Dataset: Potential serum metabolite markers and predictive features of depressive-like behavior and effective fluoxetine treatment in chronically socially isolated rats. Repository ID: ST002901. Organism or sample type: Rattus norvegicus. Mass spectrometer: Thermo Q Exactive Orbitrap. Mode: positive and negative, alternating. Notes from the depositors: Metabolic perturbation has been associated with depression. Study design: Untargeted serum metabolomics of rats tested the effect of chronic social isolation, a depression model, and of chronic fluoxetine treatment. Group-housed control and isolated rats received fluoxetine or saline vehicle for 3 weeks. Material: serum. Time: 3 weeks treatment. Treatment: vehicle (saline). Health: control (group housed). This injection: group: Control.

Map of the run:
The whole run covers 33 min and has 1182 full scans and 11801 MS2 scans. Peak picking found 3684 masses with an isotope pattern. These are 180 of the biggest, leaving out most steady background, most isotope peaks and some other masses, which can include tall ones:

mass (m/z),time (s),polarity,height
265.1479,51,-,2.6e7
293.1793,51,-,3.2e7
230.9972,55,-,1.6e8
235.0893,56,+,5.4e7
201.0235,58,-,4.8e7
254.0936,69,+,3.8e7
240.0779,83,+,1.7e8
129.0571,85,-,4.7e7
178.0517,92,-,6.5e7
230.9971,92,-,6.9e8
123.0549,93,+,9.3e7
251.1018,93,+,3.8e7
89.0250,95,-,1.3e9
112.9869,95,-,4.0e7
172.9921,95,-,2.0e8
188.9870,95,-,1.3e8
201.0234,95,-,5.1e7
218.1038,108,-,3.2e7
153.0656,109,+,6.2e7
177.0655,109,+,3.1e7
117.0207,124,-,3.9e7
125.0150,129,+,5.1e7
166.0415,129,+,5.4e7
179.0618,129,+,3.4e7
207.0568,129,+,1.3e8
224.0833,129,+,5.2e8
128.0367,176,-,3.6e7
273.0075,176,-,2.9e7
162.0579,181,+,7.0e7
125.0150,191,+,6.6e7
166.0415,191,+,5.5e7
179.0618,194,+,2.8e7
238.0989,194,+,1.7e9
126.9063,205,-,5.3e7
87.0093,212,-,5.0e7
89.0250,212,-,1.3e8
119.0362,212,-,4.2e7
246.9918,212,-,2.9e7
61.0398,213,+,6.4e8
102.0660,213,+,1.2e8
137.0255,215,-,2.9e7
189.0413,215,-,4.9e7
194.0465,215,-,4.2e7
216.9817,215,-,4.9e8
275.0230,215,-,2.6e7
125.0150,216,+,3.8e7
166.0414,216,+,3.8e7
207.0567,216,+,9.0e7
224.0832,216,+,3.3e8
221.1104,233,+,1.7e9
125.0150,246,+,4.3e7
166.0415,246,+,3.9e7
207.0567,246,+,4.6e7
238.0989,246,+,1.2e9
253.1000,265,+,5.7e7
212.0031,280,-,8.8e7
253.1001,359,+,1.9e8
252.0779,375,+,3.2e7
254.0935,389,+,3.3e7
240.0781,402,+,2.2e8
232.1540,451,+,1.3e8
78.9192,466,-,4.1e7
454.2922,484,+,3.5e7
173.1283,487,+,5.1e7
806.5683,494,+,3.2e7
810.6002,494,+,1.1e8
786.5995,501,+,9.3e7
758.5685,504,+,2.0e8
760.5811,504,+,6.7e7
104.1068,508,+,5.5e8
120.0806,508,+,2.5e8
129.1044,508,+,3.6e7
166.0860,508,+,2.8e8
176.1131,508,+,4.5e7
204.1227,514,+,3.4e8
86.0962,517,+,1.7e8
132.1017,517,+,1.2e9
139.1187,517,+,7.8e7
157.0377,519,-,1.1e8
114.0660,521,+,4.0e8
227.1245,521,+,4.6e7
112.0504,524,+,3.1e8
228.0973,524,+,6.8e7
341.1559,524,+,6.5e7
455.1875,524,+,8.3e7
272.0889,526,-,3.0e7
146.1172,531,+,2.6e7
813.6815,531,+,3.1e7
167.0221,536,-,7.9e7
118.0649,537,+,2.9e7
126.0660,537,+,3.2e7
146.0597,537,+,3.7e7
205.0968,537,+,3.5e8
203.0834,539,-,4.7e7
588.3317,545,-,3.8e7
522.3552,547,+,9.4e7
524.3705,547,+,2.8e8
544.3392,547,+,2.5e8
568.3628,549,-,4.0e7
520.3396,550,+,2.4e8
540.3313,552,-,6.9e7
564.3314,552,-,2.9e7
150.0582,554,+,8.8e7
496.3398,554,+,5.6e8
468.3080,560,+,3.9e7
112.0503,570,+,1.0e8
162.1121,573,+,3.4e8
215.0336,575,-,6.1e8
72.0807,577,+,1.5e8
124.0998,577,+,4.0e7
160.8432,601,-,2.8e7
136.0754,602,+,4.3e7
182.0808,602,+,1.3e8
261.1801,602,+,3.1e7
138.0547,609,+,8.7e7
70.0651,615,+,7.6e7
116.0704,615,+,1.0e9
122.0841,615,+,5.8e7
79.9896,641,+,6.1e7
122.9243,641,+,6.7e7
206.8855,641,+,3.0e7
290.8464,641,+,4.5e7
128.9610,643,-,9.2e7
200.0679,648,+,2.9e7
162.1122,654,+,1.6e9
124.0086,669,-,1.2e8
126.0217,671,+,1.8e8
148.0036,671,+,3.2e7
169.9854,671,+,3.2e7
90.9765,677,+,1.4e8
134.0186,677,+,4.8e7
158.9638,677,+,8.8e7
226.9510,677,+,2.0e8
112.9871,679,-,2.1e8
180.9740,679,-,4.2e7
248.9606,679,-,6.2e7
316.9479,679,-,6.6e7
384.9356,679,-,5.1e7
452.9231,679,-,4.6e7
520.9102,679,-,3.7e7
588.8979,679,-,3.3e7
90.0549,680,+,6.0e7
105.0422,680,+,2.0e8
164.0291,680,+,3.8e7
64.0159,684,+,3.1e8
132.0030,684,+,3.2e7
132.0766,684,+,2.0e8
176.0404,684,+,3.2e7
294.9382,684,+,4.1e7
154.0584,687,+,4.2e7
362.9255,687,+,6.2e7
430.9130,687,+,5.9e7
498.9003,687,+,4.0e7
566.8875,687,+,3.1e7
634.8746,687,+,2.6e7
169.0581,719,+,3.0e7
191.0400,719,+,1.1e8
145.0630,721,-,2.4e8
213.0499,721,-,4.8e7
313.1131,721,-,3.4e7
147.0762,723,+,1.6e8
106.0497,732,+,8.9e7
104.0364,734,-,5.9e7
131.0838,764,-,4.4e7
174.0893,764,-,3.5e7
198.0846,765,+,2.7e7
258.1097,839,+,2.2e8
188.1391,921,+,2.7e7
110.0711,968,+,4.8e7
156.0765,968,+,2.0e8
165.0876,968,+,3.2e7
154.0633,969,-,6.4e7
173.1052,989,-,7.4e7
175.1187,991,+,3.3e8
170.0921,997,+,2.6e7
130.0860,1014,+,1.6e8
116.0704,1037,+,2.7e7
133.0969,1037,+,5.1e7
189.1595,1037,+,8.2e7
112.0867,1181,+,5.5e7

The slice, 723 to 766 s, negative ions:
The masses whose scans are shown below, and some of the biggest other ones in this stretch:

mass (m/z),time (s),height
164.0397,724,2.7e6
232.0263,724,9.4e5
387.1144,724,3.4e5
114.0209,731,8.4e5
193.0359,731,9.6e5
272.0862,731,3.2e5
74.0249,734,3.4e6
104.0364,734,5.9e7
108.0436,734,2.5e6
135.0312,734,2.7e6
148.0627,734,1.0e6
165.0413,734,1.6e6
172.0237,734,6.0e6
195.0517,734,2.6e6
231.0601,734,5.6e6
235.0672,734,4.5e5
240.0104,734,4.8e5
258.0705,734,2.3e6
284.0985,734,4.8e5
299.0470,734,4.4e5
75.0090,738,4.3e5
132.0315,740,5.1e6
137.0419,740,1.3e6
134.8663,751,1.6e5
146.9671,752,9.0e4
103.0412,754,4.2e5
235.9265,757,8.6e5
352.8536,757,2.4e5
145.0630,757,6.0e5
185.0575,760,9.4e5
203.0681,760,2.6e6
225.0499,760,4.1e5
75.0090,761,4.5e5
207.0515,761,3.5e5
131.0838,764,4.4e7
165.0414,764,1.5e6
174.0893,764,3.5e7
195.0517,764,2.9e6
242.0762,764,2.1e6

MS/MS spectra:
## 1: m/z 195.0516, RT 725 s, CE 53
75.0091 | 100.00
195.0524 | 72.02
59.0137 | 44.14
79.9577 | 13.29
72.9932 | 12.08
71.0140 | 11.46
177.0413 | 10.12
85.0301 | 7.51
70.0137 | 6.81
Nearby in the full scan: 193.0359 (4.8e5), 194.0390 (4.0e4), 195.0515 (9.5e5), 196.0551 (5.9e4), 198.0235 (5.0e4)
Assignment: Composition C6H11O7-; not identified further. (p = 0.92).
Peaks: 59.0137 C2H3O2- (loss of C4H8O5) | 71.0140 C3H3O2- (loss of C3H8O5) | 72.9932 C2HO3- (loss of C4H10O4) | 75.0091 C2H3O3- (loss of C4H8O4) | 85.0301 C4H5O2- (loss of C2H6O5) | 177.0413 C6H9O6- (loss of H2O) | 195.0524 precursor

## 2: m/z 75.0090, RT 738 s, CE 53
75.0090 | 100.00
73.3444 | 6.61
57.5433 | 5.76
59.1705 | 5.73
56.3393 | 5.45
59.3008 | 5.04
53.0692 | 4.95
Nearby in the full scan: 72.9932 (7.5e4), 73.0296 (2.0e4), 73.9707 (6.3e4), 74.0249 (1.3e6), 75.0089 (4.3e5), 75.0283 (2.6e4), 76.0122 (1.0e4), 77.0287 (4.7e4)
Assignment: Composition C2H3O3-; not identified further. This scan alone may not settle the call.

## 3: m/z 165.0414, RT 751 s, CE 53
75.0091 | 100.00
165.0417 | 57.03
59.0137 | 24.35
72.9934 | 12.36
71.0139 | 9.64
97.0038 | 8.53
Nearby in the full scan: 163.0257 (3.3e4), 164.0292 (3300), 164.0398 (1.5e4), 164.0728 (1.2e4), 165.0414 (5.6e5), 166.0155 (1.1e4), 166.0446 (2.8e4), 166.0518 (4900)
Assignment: Likely formula C5H10O6 ([M-H]-, ion C5H9O6-). (p = 0.86).
Possible structures for C5H10O6 [M-H]- (probability): Xylonic acid, O=C(O)C(O)C(O)C(O)CO (0.30) | none of these (0.70)
Peaks: 59.0137 C2H3O2- (loss of C3H6O4) | 71.0139 C3H3O2- (loss of C2H6O4) | 72.9934 C2HO3- (loss of C3H8O3) | 75.0091 C2H3O3- (loss of C3H6O3) | 165.0417 precursor

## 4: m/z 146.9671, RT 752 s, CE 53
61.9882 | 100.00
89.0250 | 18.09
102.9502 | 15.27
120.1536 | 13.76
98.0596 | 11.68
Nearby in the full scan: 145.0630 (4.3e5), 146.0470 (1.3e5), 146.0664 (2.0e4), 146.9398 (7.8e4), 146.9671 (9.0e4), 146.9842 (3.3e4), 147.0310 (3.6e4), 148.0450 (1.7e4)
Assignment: Likely inorganic or metal-containing ion. This scan alone may not settle the call. (p = 0.78) The spectrum may be mixed.

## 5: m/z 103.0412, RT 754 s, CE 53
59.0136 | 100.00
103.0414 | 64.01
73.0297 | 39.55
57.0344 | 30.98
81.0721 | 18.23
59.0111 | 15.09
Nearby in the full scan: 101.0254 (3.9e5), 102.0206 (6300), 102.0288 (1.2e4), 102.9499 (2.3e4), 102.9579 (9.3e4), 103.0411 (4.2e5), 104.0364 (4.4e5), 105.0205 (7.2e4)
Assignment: No formula scored well. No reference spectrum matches.

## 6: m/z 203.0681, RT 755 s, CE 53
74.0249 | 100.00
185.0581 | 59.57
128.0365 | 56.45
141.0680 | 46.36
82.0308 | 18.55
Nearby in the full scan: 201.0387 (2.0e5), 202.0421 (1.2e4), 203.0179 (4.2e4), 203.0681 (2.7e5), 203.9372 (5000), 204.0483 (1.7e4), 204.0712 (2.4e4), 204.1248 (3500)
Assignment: Composition C7H11N2O5-; not identified further. (p = 0.92). Likely class: Carboxylic acids and derivatives.
Peaks: 74.0249 C2H4NO2- (loss of C5H7NO3) | 82.0308 C4H4NO- (loss of C3H7NO4) | 128.0365 C5H6NO3- (loss of C2H5NO2) | 141.0680 C6H9N2O2- (loss of CH2O3) | 185.0581 C7H9N2O4- (loss of H2O)

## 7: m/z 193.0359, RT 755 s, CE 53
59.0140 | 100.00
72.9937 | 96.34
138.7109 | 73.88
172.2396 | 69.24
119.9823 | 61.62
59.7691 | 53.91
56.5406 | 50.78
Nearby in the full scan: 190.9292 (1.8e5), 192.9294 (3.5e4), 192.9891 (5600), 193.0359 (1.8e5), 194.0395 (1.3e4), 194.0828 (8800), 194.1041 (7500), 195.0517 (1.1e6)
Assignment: Ion formula probably C6H9O7-. Another ion of the same compound would help confirm this. Much of the strong signal is not assigned to this ion.

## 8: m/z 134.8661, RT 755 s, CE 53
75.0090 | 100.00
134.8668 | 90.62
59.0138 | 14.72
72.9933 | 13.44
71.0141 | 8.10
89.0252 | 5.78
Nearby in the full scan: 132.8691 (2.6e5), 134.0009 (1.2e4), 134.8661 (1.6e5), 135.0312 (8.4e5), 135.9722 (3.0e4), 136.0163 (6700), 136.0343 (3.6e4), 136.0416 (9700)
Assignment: No formula scored well. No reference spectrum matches. The spectrum may be mixed.

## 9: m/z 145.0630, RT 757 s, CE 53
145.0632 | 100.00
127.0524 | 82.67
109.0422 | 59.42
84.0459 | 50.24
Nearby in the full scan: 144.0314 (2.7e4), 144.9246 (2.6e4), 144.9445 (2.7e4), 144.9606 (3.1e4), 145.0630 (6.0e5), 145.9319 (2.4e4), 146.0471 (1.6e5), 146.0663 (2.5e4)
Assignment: Likely formula C5H10N2O3 ([M-H]-, ion C5H9N2O3-). (p = 0.89).
Possible structures for C5H10N2O3 [M-H]- (probability): Glutamine, NC(=O)CCC(N)C(=O)O (0.10) | none of these (0.90)
Peaks: 84.0459 C4H6NO- (loss of CH3NO2) | 127.0524 C5H7N2O2- (loss of H2O) | 145.0632 precursor

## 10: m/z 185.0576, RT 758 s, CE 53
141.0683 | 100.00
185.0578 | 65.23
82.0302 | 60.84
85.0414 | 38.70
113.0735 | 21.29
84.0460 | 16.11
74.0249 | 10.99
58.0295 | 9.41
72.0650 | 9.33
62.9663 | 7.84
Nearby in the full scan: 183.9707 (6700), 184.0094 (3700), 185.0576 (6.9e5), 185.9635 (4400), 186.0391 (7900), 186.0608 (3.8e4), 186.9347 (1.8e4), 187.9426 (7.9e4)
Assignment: Comes out with scan 6, and together they fit one molecule, C7H12N2O5, as [M-H]- there and [M-H-H2O]- here. That would make the ion C7H9N2O4-.
Possible structures for C7H10N2O4 [M-H]- (probability): aspartyl-alanyl-diketopiperazine, CC1NC(=O)C(CC(=O)O)NC1=O (0.07) | O=C(O)CCC1NC(=O)CNC1=O (0.03) | none of these (0.90)
Peaks: 58.0295 C2H4NO- (loss of C5H5NO3) | 74.0249 C2H4NO2- (loss of C5H5NO2) | 82.0302 C4H4NO- (loss of C3H5NO3) | 84.0460 C4H6NO- (loss of C3H3NO3) | 85.0414 C3H5N2O- (loss of C4H4O3) | 141.0683 C6H9N2O2- (loss of CO2) | 185.0578 precursor

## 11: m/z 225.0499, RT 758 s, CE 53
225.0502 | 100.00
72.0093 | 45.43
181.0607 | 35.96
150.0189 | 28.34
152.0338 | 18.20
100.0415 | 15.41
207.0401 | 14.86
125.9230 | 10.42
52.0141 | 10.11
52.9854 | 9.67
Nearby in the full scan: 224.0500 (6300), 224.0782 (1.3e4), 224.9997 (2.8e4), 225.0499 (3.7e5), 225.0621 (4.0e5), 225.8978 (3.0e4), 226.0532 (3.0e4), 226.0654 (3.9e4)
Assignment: Comes out with scan 6, and the two masses fit one molecule, C7H12N2O5, as [M-H]- there and [M+Na-2H]- here. From this scan alone: Losses from the precursor: H2O to 207.0401, CO2 to 181.0607, C2H5NO2 to 150.0189. No formula scored well. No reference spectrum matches. The spectrum may be mixed.

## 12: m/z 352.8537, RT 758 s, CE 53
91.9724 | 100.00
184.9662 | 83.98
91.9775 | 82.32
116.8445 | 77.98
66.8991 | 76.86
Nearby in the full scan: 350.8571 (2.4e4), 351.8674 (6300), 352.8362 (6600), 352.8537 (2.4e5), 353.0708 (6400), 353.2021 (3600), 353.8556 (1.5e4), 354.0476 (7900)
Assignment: Likely inorganic or metal-containing ion. (p = 0.65)

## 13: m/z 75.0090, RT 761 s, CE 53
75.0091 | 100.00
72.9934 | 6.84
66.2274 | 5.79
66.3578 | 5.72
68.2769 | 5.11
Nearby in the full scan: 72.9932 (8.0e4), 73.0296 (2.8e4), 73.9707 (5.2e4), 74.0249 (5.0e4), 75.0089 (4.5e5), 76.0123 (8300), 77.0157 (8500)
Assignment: Ion formula probably C2H3O3-. Possibly formed in the source.

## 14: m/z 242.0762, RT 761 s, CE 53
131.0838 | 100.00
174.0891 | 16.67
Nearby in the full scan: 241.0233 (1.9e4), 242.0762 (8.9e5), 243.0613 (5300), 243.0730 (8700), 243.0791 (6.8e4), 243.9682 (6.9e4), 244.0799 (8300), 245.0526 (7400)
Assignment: Ion formula probably C7H13N3NaO5-. Another ion of the same compound would help confirm this. (p = 0.63).
Peaks: 131.0838 C5H11N2O2- (loss of C2H2NNaO3) | 174.0891 C6H12N3O3- (loss of CHNaO2)

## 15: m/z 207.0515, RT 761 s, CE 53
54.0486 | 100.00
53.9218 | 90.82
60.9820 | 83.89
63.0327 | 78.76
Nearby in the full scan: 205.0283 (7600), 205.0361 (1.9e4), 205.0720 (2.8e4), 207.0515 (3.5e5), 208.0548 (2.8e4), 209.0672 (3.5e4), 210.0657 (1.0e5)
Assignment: Composition C7H11O7-; not identified further. This scan alone may not settle the call. Much of the strong signal is not assigned to this ion.

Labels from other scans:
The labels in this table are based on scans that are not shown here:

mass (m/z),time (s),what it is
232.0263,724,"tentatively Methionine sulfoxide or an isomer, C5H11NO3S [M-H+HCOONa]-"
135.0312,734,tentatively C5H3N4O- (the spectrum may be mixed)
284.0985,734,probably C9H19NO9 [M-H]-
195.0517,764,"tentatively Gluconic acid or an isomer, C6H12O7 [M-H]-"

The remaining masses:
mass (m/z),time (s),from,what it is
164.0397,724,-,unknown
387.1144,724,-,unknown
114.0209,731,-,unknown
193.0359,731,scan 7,tentatively C6H9O7- (the spectrum may be mixed)
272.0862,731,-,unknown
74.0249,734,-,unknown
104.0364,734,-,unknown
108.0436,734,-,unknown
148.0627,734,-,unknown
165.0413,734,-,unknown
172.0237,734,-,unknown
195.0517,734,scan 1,C6H11O7-
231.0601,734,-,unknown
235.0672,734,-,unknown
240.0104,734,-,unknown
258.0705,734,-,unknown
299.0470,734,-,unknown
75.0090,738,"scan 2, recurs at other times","probably C2H3O3- (perhaps background, or a peak's tail)"
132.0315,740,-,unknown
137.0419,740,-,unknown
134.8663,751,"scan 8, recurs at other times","unknown (perhaps background, or a peak's tail)"
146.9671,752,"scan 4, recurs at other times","probably an inorganic or metal-containing ion (perhaps background, or a peak's tail)"
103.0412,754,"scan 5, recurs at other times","unknown (perhaps background, or a peak's tail)"
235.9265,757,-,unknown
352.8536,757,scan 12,probably an inorganic or metal-containing ion
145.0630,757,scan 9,probably C5H10N2O3 [M-H]-
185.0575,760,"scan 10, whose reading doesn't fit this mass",unknown
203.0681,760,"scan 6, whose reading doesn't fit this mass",unknown
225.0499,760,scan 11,unknown
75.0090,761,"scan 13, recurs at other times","tentatively C2H3O3- (perhaps background, or a peak's tail)"
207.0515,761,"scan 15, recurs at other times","probably C7H11O7- (the spectrum may be mixed) (perhaps background, or a peak's tail)"
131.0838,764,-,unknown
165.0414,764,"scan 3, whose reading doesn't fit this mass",unknown
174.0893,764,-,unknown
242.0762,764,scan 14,tentatively C7H13N3NaO5-